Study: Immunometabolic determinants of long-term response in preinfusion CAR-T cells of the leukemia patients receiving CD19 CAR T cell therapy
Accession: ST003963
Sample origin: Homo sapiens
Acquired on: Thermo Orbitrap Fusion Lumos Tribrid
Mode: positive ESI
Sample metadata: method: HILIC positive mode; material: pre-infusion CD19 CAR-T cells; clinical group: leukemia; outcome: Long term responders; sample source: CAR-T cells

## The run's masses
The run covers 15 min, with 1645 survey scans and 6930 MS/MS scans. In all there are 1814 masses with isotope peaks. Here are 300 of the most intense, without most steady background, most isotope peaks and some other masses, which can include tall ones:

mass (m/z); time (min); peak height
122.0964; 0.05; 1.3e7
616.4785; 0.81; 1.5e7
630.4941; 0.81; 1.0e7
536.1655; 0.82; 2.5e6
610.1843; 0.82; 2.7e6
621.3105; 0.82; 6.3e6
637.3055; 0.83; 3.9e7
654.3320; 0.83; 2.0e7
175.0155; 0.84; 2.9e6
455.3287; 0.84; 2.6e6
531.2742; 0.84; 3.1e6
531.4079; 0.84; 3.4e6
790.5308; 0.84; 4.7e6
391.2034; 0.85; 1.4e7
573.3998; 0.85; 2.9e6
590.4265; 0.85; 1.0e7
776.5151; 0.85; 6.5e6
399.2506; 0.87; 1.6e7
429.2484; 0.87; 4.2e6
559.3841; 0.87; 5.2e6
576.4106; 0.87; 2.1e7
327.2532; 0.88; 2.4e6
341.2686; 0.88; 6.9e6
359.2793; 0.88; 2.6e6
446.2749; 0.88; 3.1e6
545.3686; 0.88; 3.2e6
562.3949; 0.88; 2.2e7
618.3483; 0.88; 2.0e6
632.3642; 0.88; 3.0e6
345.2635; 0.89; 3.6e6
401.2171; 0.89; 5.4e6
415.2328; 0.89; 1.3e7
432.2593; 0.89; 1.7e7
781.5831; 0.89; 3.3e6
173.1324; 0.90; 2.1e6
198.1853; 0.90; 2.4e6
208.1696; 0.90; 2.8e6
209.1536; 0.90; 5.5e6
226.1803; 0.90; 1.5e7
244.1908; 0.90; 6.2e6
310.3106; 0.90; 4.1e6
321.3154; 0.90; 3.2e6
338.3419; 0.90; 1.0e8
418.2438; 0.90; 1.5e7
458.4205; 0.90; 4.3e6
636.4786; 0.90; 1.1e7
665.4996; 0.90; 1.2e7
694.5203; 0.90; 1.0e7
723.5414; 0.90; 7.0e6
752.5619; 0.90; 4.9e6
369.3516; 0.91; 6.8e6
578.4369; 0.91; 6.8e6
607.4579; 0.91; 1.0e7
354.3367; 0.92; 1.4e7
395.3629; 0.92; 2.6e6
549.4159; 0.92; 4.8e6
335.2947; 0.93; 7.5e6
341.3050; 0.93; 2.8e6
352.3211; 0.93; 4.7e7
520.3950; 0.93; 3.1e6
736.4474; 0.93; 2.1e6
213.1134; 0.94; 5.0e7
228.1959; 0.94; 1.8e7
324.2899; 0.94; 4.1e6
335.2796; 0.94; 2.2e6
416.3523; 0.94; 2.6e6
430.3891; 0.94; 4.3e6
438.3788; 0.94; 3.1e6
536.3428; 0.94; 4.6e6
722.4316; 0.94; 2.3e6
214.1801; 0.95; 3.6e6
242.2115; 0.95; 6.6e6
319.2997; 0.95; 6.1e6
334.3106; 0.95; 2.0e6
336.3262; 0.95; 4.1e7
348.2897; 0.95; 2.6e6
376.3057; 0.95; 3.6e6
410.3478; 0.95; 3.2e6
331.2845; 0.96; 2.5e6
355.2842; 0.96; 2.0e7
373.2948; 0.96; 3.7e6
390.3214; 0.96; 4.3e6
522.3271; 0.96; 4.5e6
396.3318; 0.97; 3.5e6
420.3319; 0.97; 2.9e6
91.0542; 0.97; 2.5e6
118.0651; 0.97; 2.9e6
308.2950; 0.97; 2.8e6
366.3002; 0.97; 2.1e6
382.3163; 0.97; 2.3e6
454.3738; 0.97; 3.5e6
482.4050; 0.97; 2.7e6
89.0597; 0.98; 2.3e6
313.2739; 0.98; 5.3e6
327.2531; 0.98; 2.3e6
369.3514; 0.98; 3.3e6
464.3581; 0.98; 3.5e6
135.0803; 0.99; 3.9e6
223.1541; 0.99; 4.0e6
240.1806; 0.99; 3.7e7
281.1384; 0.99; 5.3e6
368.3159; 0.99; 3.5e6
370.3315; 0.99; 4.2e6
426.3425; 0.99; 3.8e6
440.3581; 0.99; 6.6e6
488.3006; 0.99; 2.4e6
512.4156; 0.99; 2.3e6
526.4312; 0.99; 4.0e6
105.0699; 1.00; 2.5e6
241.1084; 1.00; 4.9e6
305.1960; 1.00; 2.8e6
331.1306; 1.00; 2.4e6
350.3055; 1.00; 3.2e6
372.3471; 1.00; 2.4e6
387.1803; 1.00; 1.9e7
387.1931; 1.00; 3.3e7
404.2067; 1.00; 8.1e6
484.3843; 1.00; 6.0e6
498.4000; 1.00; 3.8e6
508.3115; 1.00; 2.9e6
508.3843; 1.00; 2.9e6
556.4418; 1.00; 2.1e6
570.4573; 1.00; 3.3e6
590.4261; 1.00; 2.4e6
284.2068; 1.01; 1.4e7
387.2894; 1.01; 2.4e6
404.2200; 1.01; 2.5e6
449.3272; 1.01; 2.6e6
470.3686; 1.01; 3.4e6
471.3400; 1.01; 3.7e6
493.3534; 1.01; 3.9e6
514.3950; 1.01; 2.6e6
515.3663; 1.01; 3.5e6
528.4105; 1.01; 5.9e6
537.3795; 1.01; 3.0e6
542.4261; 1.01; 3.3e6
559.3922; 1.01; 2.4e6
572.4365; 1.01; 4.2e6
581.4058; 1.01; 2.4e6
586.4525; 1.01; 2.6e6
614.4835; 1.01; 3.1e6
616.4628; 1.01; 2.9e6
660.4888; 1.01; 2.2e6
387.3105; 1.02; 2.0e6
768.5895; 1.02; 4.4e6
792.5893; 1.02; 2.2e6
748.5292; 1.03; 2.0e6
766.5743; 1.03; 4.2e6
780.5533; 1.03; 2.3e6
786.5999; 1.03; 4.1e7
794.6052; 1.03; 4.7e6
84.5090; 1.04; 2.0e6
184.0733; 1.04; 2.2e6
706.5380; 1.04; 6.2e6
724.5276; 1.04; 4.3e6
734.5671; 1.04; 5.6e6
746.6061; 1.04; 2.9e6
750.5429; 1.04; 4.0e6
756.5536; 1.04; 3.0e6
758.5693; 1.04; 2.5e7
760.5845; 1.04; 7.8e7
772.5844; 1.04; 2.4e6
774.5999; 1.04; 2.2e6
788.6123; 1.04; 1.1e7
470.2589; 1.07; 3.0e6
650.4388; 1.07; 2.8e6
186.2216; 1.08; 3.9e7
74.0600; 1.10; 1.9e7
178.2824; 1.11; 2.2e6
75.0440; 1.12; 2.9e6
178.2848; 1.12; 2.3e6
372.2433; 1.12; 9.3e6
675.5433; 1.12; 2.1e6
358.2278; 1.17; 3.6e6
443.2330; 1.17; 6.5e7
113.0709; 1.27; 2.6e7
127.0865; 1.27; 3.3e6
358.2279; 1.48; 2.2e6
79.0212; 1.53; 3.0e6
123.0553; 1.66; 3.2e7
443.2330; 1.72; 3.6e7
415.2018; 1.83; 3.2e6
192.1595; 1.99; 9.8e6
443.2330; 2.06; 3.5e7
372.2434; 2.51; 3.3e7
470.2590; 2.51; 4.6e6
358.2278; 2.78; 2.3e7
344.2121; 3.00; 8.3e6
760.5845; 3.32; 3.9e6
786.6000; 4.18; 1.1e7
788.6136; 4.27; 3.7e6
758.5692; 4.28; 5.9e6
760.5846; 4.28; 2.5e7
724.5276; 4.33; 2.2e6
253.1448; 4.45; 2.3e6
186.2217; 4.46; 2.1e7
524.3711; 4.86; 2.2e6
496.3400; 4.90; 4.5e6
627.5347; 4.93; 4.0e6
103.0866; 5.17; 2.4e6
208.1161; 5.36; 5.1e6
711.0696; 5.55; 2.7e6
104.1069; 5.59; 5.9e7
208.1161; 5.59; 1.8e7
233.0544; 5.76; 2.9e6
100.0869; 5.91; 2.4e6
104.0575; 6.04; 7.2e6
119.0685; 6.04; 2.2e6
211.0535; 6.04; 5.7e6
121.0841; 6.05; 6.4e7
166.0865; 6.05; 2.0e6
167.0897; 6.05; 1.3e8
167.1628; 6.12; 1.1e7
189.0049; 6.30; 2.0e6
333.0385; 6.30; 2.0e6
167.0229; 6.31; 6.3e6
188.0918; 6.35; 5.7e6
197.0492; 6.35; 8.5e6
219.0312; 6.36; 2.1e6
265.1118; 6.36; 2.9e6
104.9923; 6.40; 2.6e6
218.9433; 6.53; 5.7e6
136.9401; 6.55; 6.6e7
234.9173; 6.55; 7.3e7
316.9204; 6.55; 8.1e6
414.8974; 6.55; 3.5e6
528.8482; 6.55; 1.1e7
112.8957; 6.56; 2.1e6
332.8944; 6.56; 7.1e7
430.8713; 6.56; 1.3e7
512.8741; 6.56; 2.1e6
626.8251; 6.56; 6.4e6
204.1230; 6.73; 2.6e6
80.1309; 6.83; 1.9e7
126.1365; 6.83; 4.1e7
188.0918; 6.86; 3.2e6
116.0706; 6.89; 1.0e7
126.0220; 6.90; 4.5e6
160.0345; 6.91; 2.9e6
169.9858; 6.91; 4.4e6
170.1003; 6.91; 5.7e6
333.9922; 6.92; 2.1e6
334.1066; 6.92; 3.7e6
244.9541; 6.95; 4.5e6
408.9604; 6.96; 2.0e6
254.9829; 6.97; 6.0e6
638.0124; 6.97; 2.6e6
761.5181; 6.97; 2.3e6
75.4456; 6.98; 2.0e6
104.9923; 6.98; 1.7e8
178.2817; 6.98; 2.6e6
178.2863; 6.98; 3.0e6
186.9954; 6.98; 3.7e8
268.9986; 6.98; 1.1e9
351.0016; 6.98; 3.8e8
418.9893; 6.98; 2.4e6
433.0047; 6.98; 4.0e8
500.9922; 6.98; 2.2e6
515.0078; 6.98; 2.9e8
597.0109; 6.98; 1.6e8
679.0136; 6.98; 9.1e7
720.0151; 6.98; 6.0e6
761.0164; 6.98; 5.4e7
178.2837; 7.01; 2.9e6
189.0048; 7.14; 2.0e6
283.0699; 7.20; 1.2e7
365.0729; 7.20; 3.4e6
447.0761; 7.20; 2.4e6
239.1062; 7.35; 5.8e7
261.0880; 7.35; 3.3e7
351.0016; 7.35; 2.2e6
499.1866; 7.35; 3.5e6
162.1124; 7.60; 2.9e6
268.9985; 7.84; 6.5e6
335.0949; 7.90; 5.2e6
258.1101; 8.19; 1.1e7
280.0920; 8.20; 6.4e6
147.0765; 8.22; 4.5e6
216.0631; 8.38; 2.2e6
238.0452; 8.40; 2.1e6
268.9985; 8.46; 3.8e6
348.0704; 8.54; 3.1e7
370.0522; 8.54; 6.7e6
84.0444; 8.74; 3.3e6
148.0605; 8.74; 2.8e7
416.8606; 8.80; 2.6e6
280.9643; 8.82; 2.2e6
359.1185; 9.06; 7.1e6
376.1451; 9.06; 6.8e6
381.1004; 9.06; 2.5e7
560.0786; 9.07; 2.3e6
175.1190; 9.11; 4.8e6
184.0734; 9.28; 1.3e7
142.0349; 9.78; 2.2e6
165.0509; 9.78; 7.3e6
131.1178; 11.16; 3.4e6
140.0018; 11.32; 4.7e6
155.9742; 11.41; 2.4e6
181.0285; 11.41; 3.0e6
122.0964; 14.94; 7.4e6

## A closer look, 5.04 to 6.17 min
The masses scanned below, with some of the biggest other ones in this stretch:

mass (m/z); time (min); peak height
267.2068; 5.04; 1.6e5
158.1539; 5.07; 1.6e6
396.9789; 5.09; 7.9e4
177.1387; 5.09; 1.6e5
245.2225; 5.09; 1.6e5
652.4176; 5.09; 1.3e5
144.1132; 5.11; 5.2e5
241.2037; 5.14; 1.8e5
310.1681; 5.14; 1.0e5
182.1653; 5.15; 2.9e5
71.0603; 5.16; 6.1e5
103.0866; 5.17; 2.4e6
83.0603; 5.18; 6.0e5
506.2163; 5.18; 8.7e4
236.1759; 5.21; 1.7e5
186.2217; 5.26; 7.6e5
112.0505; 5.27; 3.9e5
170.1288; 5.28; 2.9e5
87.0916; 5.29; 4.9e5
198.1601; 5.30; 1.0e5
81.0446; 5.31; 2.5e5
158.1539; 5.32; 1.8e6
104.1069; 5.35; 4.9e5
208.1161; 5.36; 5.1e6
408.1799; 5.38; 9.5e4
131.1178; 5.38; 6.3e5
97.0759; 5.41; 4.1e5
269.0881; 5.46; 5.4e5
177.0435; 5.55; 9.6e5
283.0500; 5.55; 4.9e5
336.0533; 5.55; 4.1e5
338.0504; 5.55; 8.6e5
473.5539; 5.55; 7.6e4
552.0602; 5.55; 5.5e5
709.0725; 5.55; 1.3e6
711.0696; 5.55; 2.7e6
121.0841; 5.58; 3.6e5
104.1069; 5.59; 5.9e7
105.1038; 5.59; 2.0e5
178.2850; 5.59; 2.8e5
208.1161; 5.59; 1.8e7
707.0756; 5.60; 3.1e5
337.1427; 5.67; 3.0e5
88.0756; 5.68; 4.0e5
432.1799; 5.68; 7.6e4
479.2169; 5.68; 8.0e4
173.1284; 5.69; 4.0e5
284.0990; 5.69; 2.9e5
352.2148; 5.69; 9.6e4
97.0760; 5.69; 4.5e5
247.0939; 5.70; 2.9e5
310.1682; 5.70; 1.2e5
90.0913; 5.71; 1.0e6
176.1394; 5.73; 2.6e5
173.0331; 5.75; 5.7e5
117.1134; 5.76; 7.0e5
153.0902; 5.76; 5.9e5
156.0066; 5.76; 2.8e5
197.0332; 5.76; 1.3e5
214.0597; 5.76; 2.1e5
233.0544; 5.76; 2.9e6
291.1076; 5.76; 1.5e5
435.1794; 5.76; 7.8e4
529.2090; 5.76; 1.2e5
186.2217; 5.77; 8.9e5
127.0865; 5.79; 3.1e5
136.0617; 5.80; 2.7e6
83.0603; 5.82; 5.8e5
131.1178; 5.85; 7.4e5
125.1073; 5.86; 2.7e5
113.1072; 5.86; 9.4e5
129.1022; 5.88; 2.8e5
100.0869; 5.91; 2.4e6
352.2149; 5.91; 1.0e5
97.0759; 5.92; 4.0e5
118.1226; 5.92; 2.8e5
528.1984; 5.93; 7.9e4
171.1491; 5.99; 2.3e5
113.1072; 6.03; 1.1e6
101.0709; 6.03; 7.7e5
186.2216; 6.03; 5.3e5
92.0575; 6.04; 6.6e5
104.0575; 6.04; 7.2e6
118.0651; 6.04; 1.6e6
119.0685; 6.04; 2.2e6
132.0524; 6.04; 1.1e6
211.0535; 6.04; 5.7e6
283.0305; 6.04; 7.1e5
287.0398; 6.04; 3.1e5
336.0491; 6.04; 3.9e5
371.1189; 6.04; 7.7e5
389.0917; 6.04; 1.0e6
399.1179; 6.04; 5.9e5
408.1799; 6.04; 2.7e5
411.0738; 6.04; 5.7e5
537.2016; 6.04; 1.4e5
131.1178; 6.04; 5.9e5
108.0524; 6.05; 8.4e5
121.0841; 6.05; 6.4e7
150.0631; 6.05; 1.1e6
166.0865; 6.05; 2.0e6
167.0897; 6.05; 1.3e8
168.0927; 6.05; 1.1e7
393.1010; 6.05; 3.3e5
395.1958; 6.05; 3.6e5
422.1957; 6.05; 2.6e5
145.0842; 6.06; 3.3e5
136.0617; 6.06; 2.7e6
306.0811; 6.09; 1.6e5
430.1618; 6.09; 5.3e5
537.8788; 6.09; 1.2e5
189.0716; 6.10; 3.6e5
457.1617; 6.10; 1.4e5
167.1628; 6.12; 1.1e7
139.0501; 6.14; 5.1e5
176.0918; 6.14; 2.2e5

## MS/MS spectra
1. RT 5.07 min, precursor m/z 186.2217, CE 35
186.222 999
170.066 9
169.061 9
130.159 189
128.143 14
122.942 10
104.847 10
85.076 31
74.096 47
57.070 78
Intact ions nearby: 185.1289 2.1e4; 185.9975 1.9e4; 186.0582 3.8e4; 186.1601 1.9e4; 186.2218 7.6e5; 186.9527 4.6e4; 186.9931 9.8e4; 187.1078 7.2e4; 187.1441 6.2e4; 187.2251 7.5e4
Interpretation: Ion formula C12H28N+; adduct and structure open. Estimated probability 1.00. Likely class: Organonitrogen compounds.
Assigned peaks: 186.222 C12H28N+ precursor | 130.159 C8H20N+ loss of C4H8 | 128.143 C8H18N+ loss of C4H10 | 74.096 C4H12N+ | 57.070 C4H9+

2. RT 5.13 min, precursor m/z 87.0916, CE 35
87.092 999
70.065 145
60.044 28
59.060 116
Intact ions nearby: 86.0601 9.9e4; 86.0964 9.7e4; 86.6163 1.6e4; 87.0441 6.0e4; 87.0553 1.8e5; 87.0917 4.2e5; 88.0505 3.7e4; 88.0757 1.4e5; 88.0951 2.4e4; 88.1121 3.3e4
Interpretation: Likely formula C4H10N2 ([M+H]+, ion C4H11N2+). Estimated probability 0.88.
Assigned peaks: 87.092 C4H11N2+ precursor | 70.065 C4H8N+ loss of NH3 | 59.060 C2H7N2+ loss of C2H4
Possible structures for C4H10N2 [M+H]+ (probability): Piperazine, C1CNCCN1: 0.23 | 2-methylazetidin-2-amine, CC1(N)CCN1: 0.05 | pyrrolidin-3-amine, NC1CCNC1: 0.04 | other: 0.68

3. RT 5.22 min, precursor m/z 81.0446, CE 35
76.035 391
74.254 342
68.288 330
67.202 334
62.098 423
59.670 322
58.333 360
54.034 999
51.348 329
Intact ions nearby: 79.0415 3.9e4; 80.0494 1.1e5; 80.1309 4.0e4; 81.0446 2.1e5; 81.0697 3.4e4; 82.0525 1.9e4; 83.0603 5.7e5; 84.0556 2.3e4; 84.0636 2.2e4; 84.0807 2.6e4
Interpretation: Ion formula C4H5N2+; adduct and structure open. A better scan would help confirm this. Some main peaks are unassigned, so the spectrum may be mixed.

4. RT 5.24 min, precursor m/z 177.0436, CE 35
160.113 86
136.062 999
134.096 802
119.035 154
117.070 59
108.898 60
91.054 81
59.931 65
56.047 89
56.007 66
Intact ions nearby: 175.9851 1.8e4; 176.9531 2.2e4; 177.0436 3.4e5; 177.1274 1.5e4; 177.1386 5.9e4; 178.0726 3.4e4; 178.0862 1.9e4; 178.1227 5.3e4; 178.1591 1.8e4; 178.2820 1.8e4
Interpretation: No annotation.

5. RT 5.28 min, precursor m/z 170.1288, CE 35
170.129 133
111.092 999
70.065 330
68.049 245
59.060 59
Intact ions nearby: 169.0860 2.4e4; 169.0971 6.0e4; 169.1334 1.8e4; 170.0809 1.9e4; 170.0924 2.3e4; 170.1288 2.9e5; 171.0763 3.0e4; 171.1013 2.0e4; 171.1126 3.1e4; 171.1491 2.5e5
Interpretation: Likely formula C8H15N3O ([M+H]+, ion C8H16N3O+). Estimated probability 0.84.
Assigned peaks: 170.129 C8H16N3O+ precursor | 111.092 C6H11N2+ loss of C2H5NO | 70.065 C4H8N+ | 68.049 C4H6N+ | 59.060 C2H7N2+

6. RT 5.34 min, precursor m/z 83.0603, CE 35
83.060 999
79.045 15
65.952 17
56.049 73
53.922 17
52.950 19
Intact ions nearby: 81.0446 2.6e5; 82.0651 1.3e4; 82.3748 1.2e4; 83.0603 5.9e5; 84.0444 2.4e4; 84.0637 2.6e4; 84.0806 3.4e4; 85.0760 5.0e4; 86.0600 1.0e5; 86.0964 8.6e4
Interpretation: Likely formula C4H6N2 ([M+H]+, ion C4H7N2+). Estimated probability 0.91.
Assigned peaks: 83.060 C4H7N2+ precursor | 56.049 C3H6N+ loss of HCN
Possible structures for C4H6N2 [M+H]+ (probability): Fomepizole, Cc1cn[nH]c1: 0.24 | 1-Methylimidazole, Cn1ccnc1: 0.11 | 4-methylimidazole, Cc1cnc[nH]1: 0.06 | other: 0.59

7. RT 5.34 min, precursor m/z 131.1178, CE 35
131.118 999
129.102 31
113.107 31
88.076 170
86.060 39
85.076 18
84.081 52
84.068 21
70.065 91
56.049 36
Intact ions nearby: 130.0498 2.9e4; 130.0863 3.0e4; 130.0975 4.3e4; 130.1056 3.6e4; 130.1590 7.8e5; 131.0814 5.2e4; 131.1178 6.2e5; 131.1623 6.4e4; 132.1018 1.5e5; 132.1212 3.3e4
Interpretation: [M+H]+ of C6H14N2O. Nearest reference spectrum 1-Piperazineethanol, OCCN1CCNCC1; the fit is partial, so an isomer is as likely.
Assigned peaks: 131.118 C6H15N2O+ precursor | 113.107 C6H13N2+ loss of H2O | 88.076 C4H10NO+ loss of C2H5N | 84.081 C5H10N+ loss of CH5NO | 70.065 C4H8N+ loss of C2H7NO | 56.049 C3H6N+ loss of C3H9NO

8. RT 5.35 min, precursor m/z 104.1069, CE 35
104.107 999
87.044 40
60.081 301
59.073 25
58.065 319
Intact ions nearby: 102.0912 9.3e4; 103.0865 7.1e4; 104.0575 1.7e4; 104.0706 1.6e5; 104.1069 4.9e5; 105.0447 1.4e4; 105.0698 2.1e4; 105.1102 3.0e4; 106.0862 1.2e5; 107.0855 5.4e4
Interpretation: Choline, C[N+](C)(C)CCO; C5H14NO, [M]+. No standard was run. Estimated probability 0.91.
Assigned peaks: 104.107 C5H14NO+ precursor | 60.081 C3H10N+ protonated trimethylamine | 58.065 C3H8N+ dimethyliminium
Possible structures for C5H14NO [M]+ (probability): Choline, C[N+](C)(C)CCO: 0.91 | other: 0.09

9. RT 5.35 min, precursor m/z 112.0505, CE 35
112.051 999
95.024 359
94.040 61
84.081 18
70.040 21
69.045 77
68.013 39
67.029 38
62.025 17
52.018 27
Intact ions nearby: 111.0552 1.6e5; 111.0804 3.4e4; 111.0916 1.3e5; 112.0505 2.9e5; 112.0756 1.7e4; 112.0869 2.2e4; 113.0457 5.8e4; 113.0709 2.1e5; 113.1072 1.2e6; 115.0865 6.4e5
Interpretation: Cytosine, C4H5N3O, [M+H]+, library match (level 2). SMILES Nc1ccnc(=O)[nH]1 A positional isomer or stereoisomer could give the same spectrum.
Assigned peaks: 112.051 C4H6N3O+ precursor | 95.024 C4H3N2O+ loss of NH3 | 94.040 C4H4N3+ loss of H2O | 69.045 C3H5N2+ loss of HNCO | 68.013 C3H2NO+ loss of CH4N2 | 67.029 C3H3N2+ loss of CH3NO | 52.018 C3H2N+ loss of CH4N2O

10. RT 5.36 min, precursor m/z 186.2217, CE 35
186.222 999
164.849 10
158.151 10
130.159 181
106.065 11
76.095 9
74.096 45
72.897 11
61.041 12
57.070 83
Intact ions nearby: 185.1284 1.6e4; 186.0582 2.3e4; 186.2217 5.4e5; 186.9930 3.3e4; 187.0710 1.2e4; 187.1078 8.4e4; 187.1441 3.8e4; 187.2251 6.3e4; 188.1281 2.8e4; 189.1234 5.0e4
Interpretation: Ion formula C12H28N+; adduct and structure open. Estimated probability 1.00.
Assigned peaks: 186.222 C12H28N+ precursor | 130.159 C8H20N+ loss of C4H8 | 74.096 C4H12N+ | 57.070 C4H9+

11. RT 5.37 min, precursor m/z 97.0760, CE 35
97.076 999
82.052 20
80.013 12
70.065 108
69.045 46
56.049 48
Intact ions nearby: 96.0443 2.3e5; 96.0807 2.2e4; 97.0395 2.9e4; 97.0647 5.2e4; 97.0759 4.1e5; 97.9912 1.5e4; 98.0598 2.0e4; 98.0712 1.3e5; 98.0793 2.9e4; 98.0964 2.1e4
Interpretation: Ion formula C5H9N2+; adduct and structure open. Estimated probability 1.00.
Assigned peaks: 97.076 C5H9N2+ precursor | 70.065 C4H8N+ loss of HCN | 69.045 C3H5N2+ loss of C2H4 | 56.049 C3H6N+ loss of C2H3N

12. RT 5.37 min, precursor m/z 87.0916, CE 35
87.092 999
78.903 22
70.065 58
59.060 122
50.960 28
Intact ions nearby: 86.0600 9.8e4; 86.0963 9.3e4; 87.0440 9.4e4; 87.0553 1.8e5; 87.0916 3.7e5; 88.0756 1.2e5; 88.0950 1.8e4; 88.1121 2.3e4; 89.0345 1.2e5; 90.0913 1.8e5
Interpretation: Ion formula C4H11N2+; adduct and structure open. Estimated probability 0.99.
Assigned peaks: 87.092 C4H11N2+ precursor | 70.065 C4H8N+ loss of NH3 | 59.060 C2H7N2+ loss of C2H4
Possible structures for C4H10N2 [M+H]+ (probability): 2-ethylaziridin-1-amine, CCC1CN1N: 0.07 | (3-methylaziridin-2-yl)methanamine, CC1NC1CN: 0.05 | 2-methylazetidin-1-amine, CC1CCN1N: 0.05 | other: 0.83

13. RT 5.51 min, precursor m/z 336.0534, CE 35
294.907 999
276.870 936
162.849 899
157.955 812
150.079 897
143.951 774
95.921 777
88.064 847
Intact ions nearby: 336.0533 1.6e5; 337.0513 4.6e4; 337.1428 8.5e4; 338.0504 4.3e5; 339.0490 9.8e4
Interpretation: Likely inorganic or metal-containing ion. Estimated probability 0.65.

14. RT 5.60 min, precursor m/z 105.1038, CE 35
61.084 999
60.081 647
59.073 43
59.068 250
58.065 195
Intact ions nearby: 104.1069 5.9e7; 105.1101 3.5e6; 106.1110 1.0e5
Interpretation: By mass alone: 60.081 C3H10N+, 58.065 C3H8N+. The spectrum may be mixed.

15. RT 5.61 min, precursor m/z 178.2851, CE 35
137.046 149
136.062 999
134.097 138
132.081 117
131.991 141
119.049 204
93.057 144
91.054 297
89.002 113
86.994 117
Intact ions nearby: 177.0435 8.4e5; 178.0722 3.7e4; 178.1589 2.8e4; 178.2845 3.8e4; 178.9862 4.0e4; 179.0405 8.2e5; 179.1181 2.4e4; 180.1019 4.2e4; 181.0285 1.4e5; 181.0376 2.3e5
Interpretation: Unassigned. The spectrum may be mixed.

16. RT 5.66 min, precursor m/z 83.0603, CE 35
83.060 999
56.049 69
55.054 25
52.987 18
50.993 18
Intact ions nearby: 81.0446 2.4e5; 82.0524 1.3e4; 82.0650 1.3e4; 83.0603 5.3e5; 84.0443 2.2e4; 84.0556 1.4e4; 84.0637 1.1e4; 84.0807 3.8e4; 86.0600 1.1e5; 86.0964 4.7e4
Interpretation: Ion formula C4H7N2+; adduct and structure open. May be an in-source fragment. Estimated probability 1.00.
Assigned peaks: 83.060 C4H7N2+ precursor | 56.049 C3H6N+ loss of HCN

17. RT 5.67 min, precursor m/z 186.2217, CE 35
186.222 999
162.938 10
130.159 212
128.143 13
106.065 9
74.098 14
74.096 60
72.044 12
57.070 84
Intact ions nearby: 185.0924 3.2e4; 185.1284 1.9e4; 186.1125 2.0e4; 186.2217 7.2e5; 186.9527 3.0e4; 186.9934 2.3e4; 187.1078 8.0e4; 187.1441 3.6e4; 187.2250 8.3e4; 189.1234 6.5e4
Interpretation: Ion formula C12H28N+; adduct and structure open. Estimated probability 1.00.
Assigned peaks: 186.222 C12H28N+ precursor | 130.159 C8H20N+ loss of C4H8 | 128.143 C8H18N+ loss of C4H10 | 74.096 C4H12N+ | 57.070 C4H9+

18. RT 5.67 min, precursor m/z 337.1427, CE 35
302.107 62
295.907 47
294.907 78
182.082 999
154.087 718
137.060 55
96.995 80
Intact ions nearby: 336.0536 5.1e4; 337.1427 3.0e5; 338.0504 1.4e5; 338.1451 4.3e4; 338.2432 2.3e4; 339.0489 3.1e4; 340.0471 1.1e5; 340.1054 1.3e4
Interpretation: Best ion formula, uncertain: C13H25N2O6S+. Estimated probability 0.74.
Assigned peaks: 182.082 C9H12NO3+ | 154.087 C8H12NO2+ | 137.060 C8H9O2+ | 96.995 CH5O3S+

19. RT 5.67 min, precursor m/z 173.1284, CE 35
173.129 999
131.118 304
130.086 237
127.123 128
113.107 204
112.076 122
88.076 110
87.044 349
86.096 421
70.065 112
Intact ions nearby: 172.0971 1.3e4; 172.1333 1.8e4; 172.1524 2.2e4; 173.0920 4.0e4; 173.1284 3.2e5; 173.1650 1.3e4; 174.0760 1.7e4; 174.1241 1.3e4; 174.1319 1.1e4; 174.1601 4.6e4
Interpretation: Likely formula C8H16N2O2 ([M+H]+, ion C8H17N2O2+). Estimated probability 0.86.
Assigned peaks: 173.129 C8H17N2O2+ precursor | 131.118 C6H15N2O+ loss of C2H2O | 130.086 C6H12NO2+ loss of C2H5N | 127.123 C7H15N2+ loss of CH2O2 | 113.107 C6H13N2+ loss of C2H4O2 | 112.076 C6H10NO+ loss of C2H7NO | 88.076 C4H10NO+ loss of C4H7NO | 87.044 C4H7O2+ loss of C4H10N2 | 86.096 C5H12N+ loss of C3H5NO2 | 70.065 C4H8N+
Possible structures for C8H16N2O2 [M+H]+ (probability): CC(=O)C(=O)NCCCCCN (in silico): 0.13 | N-(5-formamidopentyl)acetamide, CC(=O)NCCCCCNC=O (in silico): 0.05 | 1-[4-(2-hydroxyethyl)piperazin-1-yl]ethanone, CC(=O)N1CCN(CCO)CC1: 0.03 | other: 0.79

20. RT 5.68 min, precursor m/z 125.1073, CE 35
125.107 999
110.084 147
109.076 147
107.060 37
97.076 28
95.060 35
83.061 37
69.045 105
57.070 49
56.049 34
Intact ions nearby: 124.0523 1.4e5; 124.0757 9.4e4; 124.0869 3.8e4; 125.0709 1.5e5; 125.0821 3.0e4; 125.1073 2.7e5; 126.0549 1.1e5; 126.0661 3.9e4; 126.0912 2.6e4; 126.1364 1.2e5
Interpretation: Ion formula C7H13N2+; adduct and structure open. Estimated probability 1.00.
Assigned peaks: 125.107 C7H13N2+ precursor | 109.076 C6H9N2+ loss of CH4 | 97.076 C5H9N2+ loss of C2H4 | 95.060 C5H7N2+ loss of C2H6 | 83.061 C4H7N2+ loss of C3H6 | 69.045 C3H5N2+ loss of C4H8 | 57.070 C4H9+ loss of C3H4N2 | 56.049 C3H6N+ loss of C4H7N

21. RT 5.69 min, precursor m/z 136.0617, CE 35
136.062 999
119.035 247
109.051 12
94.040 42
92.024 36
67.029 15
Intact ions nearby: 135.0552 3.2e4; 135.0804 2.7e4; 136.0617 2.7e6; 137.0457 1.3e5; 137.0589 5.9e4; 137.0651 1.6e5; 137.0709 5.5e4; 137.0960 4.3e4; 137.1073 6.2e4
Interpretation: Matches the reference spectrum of Adenine. Formula C5H5N5, ion [M+H]+, structure Nc1ncnc2[nH]cnc12. Stereochemistry is not determined.
Assigned peaks: 136.062 C5H6N5+ precursor | 119.035 C5H3N4+ loss of NH3 | 109.051 C4H5N4+ loss of HCN | 94.040 C4H4N3+ loss of CH2N2 | 92.024 C4H2N3+ loss of CH4N2 | 67.029 C3H3N2+ loss of C2H3N3

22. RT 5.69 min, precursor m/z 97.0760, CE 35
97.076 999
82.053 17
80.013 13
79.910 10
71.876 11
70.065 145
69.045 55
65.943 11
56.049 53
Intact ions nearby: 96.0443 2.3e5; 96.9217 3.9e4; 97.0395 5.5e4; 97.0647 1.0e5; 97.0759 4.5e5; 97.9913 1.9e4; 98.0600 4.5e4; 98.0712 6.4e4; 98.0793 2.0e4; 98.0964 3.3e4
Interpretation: Ion formula C5H9N2+; adduct and structure open. Estimated probability 1.00.
Assigned peaks: 97.076 C5H9N2+ precursor | 70.065 C4H8N+ loss of HCN | 69.045 C3H5N2+ loss of C2H4 | 56.049 C3H6N+ loss of C2H3N

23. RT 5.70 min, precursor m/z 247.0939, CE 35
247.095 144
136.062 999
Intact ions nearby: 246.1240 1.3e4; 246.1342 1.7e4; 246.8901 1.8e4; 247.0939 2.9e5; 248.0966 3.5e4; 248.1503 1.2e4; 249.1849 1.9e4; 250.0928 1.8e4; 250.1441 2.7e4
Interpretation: Best ion formula, uncertain: C10H11N6O2+. Estimated probability 0.65.
Assigned peaks: 247.095 C10H11N6O2+ precursor | 136.062 C5H6N5+

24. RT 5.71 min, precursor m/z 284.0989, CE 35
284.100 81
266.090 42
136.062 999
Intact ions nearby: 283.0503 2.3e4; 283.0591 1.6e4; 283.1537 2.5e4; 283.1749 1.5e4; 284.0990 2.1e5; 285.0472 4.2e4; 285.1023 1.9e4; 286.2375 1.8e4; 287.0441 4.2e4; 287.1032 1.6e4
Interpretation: Best ion formula, uncertain: C10H14N5O5+. Estimated probability 0.84.
Assigned peaks: 284.100 C10H14N5O5+ precursor | 136.062 C5H6N5+
Possible structures for C10H13N5O5 [M+H]+ (probability): 2-(6-aminopurin-9-yl)-5-(hydroperoxymethyl)oxolane-3,4-diol, Nc1ncnc2c1ncn2C1OC(COO)C(O)C1O: 0.09 | 2-(6-aminopurin-9-yl)-5-(dihydroxymethyl)oxolane-3,4-diol, Nc1ncnc2c1ncn2C1OC(C(O)O)C(O)C1O: 0.04 | Nc1ncnc2c1ncn2C1OC(CO)C(O)C1OO: 0.04 | 5-(6-aminopurin-9-yl)-2-(hydroxymethyl)oxolane-3,3,4-triol, Nc1ncnc2c1ncn2C1OC(CO)C(O)(O)C1O: 0.04 | other: 0.79

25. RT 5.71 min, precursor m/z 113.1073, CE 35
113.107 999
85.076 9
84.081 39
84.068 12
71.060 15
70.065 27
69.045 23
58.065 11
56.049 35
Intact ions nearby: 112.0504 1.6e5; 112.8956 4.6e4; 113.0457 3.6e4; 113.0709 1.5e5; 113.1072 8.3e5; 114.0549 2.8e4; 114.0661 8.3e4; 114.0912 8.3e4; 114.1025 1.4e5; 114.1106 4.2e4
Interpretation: Neutral formula C6H12N2 ([M+H]+); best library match 1,4-Diazabicyclo[2.2.2]octane, SMILES C1CN2CCN1CC2. Isomers are not excluded.
Assigned peaks: 113.107 C6H13N2+ precursor | 84.081 C5H10N+ loss of CH3N | 70.065 C4H8N+ loss of C2H5N | 58.065 C3H8N+ loss of C3H5N | 56.049 C3H6N+ loss of C3H7N

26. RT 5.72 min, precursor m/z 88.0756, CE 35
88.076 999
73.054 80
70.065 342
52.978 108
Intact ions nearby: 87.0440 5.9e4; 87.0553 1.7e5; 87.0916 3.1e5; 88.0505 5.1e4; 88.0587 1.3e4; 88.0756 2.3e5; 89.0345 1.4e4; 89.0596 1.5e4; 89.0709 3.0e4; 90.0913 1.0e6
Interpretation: Ion formula C4H10NO+; adduct and structure open. May be an in-source fragment. Estimated probability 1.00.
Assigned peaks: 88.076 C4H10NO+ precursor | 70.065 C4H8N+ loss of H2O

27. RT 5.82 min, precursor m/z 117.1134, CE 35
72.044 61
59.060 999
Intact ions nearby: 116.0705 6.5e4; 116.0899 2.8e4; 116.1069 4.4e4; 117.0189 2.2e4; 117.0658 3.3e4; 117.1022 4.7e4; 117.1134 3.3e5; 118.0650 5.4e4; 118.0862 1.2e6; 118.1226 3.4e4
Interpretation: Ion formula C4H13N4+; adduct and structure open. Estimated probability 1.00.
Assigned peaks: 59.060 C2H7N2+ loss of C2H6N2

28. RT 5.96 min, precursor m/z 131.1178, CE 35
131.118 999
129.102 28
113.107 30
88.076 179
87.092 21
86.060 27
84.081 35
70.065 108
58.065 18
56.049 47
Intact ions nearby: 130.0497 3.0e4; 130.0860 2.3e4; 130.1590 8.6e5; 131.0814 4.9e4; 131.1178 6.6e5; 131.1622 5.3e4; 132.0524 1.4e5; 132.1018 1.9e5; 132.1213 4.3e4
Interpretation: C6H14N2O, [M+H]+: 1-Piperazineethanol or an isomer (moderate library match). OCCN1CCNCC1.
Assigned peaks: 131.118 C6H15N2O+ precursor | 113.107 C6H13N2+ loss of H2O | 88.076 C4H10NO+ loss of C2H5N | 84.081 C5H10N+ loss of CH5NO | 70.065 C4H8N+ loss of C2H7NO | 58.065 C3H8N+ loss of C3H7NO | 56.049 C3H6N+ loss of C3H9NO

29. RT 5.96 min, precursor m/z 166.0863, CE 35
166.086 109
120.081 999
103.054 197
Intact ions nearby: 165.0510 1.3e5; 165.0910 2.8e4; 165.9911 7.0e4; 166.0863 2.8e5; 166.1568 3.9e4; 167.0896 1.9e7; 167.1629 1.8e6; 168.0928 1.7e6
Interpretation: C9H11NO2, seen as [M+H]+. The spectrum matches Phenylalanine, NC(Cc1ccccc1)C(=O)O (MSI level 2). No standard was run, so an isomer is possible.
Assigned peaks: 166.086 C9H12NO2+ precursor | 120.081 C8H10N+ loss of CH2O2 | 103.054 C8H7+ loss of CH5NO2

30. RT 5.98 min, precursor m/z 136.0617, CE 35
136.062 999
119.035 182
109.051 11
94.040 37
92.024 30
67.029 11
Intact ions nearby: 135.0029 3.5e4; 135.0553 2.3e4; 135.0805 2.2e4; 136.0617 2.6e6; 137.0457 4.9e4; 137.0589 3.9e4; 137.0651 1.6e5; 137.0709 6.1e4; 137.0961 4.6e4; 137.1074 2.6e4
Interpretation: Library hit: Adenine; C5H5N5; [M+H]+; Nc1ncnc2[nH]cnc12.
Assigned peaks: 136.062 C5H6N5+ precursor | 119.035 C5H3N4+ loss of NH3 | 109.051 C4H5N4+ loss of HCN | 94.040 C4H4N3+ loss of CH2N2 | 92.024 C4H2N3+ loss of CH4N2 | 67.029 C3H3N2+ loss of C2H3N3

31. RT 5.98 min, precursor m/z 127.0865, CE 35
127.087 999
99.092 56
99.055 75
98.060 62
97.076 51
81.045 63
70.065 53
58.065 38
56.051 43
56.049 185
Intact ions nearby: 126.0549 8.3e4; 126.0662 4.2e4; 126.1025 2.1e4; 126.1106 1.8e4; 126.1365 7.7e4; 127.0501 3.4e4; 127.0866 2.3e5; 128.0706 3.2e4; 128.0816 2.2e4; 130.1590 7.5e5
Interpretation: Ion formula C6H11N2O+; adduct and structure open. Estimated probability 1.00.
Assigned peaks: 127.087 C6H11N2O+ precursor | 99.092 C5H11N2+ loss of CO | 99.055 C4H7N2O+ loss of C2H4 | 98.060 C5H8NO+ loss of CH3N | 97.076 C5H9N2+ loss of CH2O | 81.045 C4H5N2+ loss of C2H6O | 70.065 C4H8N+ loss of C2H3NO | 58.065 C3H8N+ loss of C3H3NO | 56.049 C3H6N+ loss of C3H5NO

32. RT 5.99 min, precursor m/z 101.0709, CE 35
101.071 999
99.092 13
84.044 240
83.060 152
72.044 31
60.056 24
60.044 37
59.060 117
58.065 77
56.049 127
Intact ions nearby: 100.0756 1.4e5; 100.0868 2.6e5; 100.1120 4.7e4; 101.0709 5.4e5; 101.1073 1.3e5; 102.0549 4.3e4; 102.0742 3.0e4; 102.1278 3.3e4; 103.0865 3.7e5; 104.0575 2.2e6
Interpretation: Likely formula C4H8N2O ([M+H]+, ion C4H9N2O+). Estimated probability 0.92.
Assigned peaks: 101.071 C4H9N2O+ precursor | 84.044 C4H6NO+ loss of NH3 | 83.060 C4H7N2+ loss of H2O | 72.044 C3H6NO+ loss of CH3N | 60.044 C2H6NO+ loss of C2H3N | 59.060 C2H7N2+ loss of C2H2O | 58.065 C3H8N+ loss of HNCO | 56.049 C3H6N+ loss of CH3NO

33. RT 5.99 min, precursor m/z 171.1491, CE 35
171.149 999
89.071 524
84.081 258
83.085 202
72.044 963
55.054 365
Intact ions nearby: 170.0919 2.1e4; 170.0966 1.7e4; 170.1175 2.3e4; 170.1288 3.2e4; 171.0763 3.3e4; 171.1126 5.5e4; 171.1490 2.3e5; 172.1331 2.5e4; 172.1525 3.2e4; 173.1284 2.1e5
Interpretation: Likely formula C9H18N2O ([M+H]+, ion C9H19N2O+). Estimated probability 0.98.
Assigned peaks: 171.149 C9H19N2O+ precursor | 89.071 C3H9N2O+ loss of C6H10 | 84.081 C5H10N+ loss of C4H9NO | 83.085 C6H11+ loss of C3H8N2O | 72.044 C3H6NO+ loss of C6H13N | 55.054 C4H7+

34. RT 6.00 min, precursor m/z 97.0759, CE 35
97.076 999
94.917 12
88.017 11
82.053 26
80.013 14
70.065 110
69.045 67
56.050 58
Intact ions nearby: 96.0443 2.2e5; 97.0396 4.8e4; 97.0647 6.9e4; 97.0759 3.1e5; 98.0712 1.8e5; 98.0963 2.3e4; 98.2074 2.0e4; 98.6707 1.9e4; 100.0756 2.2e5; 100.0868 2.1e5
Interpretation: Ion formula C5H9N2+; adduct and structure open. Estimated probability 1.00.
Assigned peaks: 97.076 C5H9N2+ precursor | 70.065 C4H8N+ loss of HCN | 69.045 C3H5N2+ loss of C2H4 | 56.050 C3H6N+ loss of C2H3N

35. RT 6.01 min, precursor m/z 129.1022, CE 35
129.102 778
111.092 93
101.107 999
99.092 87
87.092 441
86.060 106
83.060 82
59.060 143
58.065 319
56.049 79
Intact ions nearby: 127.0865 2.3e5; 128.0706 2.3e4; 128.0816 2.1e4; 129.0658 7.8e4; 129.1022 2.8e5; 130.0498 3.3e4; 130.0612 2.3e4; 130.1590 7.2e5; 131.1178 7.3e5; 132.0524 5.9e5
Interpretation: Likely formula C6H12N2O ([M+H]+, ion C6H13N2O+). Estimated probability 0.97.
Assigned peaks: 129.102 C6H13N2O+ precursor | 111.092 C6H11N2+ loss of H2O | 101.107 C5H13N2+ loss of CO | 99.092 C5H11N2+ loss of CH2O | 87.092 C4H11N2+ loss of C2H2O | 86.060 C4H8NO+ loss of C2H5N | 83.060 C4H7N2+ loss of C2H6O | 59.060 C2H7N2+ loss of C4H6O | 58.065 C3H8N+ loss of C3H5NO | 56.049 C3H6N+ loss of C3H7NO
Possible structures for C6H12N2O [M+H]+ (probability): 4-methylpiperazine-1-carbaldehyde, CN1CCN(C=O)CC1: 0.35 | 1-Acetylpiperazine, CC(=O)N1CCNCC1: 0.04 | other: 0.61

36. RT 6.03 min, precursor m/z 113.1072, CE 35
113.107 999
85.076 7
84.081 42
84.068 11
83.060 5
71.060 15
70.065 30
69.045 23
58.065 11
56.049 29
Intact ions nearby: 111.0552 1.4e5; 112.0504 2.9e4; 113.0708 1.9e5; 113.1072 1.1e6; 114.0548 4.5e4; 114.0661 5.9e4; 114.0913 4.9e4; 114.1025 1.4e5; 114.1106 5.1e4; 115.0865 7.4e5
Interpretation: C6H12N2, [M+H]+: 1,4-Diazabicyclo[2.2.2]octane or an isomer (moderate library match). C1CN2CCN1CC2.
Assigned peaks: 113.107 C6H13N2+ precursor | 84.081 C5H10N+ loss of CH3N | 70.065 C4H8N+ loss of C2H5N | 58.065 C3H8N+ loss of C3H5N | 56.049 C3H6N+ loss of C3H7N

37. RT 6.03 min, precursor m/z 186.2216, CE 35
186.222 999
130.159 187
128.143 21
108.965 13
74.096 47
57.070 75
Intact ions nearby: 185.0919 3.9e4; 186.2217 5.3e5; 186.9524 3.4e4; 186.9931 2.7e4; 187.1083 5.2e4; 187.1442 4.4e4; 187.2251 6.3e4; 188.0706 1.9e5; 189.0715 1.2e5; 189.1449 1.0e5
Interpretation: Ion formula C12H28N+; adduct and structure open. Estimated probability 1.00.
Assigned peaks: 186.222 C12H28N+ precursor | 130.159 C8H20N+ loss of C4H8 | 128.143 C8H18N+ loss of C4H10 | 74.096 C4H12N+ | 57.070 C4H9+

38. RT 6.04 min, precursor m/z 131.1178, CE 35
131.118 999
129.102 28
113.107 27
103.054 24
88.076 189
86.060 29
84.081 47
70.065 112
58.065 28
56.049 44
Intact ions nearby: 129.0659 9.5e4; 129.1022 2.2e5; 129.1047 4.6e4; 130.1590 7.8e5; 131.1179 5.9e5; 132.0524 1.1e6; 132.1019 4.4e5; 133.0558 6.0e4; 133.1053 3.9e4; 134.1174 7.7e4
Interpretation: Tentative: 1-Piperazineethanol (C6H14N2O, [M+H]+), C1CNCCN1CCO, or a close isomer.
Assigned peaks: 131.118 C6H15N2O+ precursor | 113.107 C6H13N2+ loss of H2O | 88.076 C4H10NO+ loss of C2H5N | 84.081 C5H10N+ loss of CH5NO | 70.065 C4H8N+ loss of C2H7NO | 58.065 C3H8N+ loss of C3H7NO | 56.049 C3H6N+ loss of C3H9NO

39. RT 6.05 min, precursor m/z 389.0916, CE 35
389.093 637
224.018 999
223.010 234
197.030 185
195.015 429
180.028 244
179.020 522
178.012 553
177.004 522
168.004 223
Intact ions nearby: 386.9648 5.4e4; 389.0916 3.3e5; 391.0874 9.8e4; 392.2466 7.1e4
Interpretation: Ranked ion formulas (unconfirmed): C17H17N4O5S+ 0.64. Top candidate: [M+H]+ of C17H16N4O5S.

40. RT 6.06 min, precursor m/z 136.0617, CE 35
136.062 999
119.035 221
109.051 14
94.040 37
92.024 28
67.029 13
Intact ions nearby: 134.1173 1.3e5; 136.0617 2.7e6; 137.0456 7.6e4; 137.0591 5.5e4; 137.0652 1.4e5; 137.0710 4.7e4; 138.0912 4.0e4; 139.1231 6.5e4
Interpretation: Putatively Adenine (C5H5N5, [M+H]+): Nc1ncnc2[nH]cnc12.
Assigned peaks: 136.062 C5H6N5+ precursor | 119.035 C5H3N4+ loss of NH3 | 109.051 C4H5N4+ loss of HCN | 94.040 C4H4N3+ loss of CH2N2 | 92.024 C4H2N3+ loss of CH4N2 | 67.029 C3H3N2+ loss of C2H3N3

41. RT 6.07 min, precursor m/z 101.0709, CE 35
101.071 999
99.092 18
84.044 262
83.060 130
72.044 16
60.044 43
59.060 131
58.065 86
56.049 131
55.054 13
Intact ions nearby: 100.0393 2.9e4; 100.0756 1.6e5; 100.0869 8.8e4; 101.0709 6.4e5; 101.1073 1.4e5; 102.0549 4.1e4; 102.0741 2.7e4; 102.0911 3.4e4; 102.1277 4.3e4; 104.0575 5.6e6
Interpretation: Likely formula C4H8N2O ([M+H]+, ion C4H9N2O+). Estimated probability 0.92.
Assigned peaks: 101.071 C4H9N2O+ precursor | 84.044 C4H6NO+ loss of NH3 | 83.060 C4H7N2+ loss of H2O | 72.044 C3H6NO+ loss of CH3N | 60.044 C2H6NO+ loss of C2H3N | 59.060 C2H7N2+ loss of C2H2O | 58.065 C3H8N+ loss of HNCO | 56.049 C3H6N+ loss of CH3NO

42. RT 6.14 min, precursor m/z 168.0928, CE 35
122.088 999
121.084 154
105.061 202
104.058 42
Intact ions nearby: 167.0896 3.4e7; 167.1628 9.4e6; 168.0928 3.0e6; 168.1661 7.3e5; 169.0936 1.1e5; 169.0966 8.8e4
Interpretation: Best ion formula, uncertain: C9H12NO2+. The selected precursor is its M+2 isotope peak.

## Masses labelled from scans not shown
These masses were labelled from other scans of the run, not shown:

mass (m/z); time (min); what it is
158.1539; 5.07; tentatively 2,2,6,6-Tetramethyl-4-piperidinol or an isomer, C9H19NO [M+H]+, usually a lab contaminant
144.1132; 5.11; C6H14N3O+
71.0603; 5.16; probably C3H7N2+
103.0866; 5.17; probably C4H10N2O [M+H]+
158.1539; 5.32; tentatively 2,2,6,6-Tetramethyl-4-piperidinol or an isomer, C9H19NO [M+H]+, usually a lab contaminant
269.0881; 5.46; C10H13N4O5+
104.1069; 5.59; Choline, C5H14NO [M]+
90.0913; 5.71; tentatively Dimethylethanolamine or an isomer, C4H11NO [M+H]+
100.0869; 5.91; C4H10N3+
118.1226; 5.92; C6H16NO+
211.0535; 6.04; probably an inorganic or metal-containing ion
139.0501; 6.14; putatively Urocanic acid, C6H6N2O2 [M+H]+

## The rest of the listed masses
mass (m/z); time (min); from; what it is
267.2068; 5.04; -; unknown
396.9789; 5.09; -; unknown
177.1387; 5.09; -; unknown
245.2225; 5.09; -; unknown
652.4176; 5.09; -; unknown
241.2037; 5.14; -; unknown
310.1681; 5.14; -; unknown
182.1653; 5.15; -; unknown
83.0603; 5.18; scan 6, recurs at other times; probably C4H6N2 [M+H]+ (perhaps background, or a peak's tail)
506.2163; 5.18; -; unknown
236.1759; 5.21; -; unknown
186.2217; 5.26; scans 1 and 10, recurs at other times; C12H28N+ (perhaps background, or a peak's tail)
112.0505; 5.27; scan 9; putatively Cytosine, C4H5N3O [M+H]+
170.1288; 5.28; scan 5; probably C8H15N3O [M+H]+
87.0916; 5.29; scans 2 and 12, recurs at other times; probably C4H10N2 [M+H]+ (perhaps background, or a peak's tail)
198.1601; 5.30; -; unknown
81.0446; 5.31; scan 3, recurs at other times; probably C4H5N2+ (the spectrum may be mixed) (perhaps background, or a peak's tail)
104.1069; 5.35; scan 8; Choline, C5H14NO [M]+
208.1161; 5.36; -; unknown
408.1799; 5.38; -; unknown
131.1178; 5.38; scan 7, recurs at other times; tentatively 1-Piperazineethanol or an isomer, C6H14N2O [M+H]+, usually a lab contaminant (perhaps background, or a peak's tail)
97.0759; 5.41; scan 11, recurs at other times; C5H9N2+ (perhaps background, or a peak's tail)
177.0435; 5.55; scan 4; unknown
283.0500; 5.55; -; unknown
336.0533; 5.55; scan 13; probably an inorganic or metal-containing ion
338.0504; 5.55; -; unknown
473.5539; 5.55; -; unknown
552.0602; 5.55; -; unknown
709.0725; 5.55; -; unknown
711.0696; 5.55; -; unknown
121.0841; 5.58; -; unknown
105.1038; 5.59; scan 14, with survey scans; probably an isotope peak of 104.1069
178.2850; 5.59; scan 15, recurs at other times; unknown (perhaps background, or a peak's tail)
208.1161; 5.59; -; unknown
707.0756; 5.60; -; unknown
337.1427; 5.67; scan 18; tentatively C13H25N2O6S+
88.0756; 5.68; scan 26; C4H10NO+
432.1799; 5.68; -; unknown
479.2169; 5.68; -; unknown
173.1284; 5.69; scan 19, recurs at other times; probably C8H16N2O2 [M+H]+ (perhaps background, or a peak's tail)
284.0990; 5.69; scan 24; tentatively C10H14N5O5+
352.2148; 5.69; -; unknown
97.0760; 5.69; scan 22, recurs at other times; C5H9N2+ (perhaps background, or a peak's tail)
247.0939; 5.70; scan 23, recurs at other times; tentatively C10H11N6O2+ (perhaps background, or a peak's tail)
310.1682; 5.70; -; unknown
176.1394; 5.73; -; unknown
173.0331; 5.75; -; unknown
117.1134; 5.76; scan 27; C4H13N4+
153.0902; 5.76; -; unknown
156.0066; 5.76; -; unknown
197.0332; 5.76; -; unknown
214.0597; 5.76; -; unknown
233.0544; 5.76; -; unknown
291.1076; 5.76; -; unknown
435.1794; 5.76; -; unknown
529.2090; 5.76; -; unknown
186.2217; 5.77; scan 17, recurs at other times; C12H28N+ (perhaps background, or a peak's tail)
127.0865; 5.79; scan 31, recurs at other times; C6H11N2O+ (perhaps background, or a peak's tail)
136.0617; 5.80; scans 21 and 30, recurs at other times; putatively Adenine, C5H5N5 [M+H]+ (perhaps background, or a peak's tail)
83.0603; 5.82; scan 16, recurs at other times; C4H7N2+ (perhaps background, or a peak's tail)
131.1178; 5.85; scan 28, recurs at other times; tentatively 1-Piperazineethanol or an isomer, C6H14N2O [M+H]+, usually a lab contaminant (perhaps background, or a peak's tail)
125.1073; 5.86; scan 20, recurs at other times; C7H13N2+ (perhaps background, or a peak's tail)
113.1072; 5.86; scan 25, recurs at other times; putatively 1,4-Diazabicyclo[2.2.2]octane, C6H12N2 [M+H]+, usually a lab contaminant (perhaps background, or a peak's tail)
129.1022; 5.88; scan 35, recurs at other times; probably C6H12N2O [M+H]+ (perhaps background, or a peak's tail)
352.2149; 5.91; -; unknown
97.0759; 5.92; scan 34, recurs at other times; C5H9N2+ (perhaps background, or a peak's tail)
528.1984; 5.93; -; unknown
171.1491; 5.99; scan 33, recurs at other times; probably C9H18N2O [M+H]+ (perhaps background, or a peak's tail)
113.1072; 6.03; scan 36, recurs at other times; tentatively 1,4-Diazabicyclo[2.2.2]octane or an isomer, C6H12N2 [M+H]+, usually a lab contaminant (perhaps background, or a peak's tail)
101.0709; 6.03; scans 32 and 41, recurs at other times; probably C4H8N2O [M+H]+ (perhaps background, or a peak's tail)
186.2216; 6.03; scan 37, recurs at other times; C12H28N+ (perhaps background, or a peak's tail)
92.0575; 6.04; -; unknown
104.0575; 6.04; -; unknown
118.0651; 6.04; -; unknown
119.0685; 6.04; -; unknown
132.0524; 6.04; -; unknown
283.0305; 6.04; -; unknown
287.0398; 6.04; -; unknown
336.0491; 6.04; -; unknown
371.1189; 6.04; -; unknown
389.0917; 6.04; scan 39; unknown
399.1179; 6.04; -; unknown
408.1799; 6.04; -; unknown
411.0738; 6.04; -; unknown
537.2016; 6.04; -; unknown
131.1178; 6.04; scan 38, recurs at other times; tentatively 1-Piperazineethanol or an isomer, C6H14N2O [M+H]+, usually a lab contaminant (perhaps background, or a peak's tail)
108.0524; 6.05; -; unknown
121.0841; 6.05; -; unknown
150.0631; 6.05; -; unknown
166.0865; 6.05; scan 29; putatively Phenylalanine, C9H11NO2 [M+H]+
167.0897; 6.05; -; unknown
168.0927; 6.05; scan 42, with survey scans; probably an isotope peak of 167.0897
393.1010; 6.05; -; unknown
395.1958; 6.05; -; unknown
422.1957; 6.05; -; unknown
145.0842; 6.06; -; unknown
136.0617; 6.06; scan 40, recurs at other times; putatively Adenine, C5H5N5 [M+H]+ (perhaps background, or a peak's tail)
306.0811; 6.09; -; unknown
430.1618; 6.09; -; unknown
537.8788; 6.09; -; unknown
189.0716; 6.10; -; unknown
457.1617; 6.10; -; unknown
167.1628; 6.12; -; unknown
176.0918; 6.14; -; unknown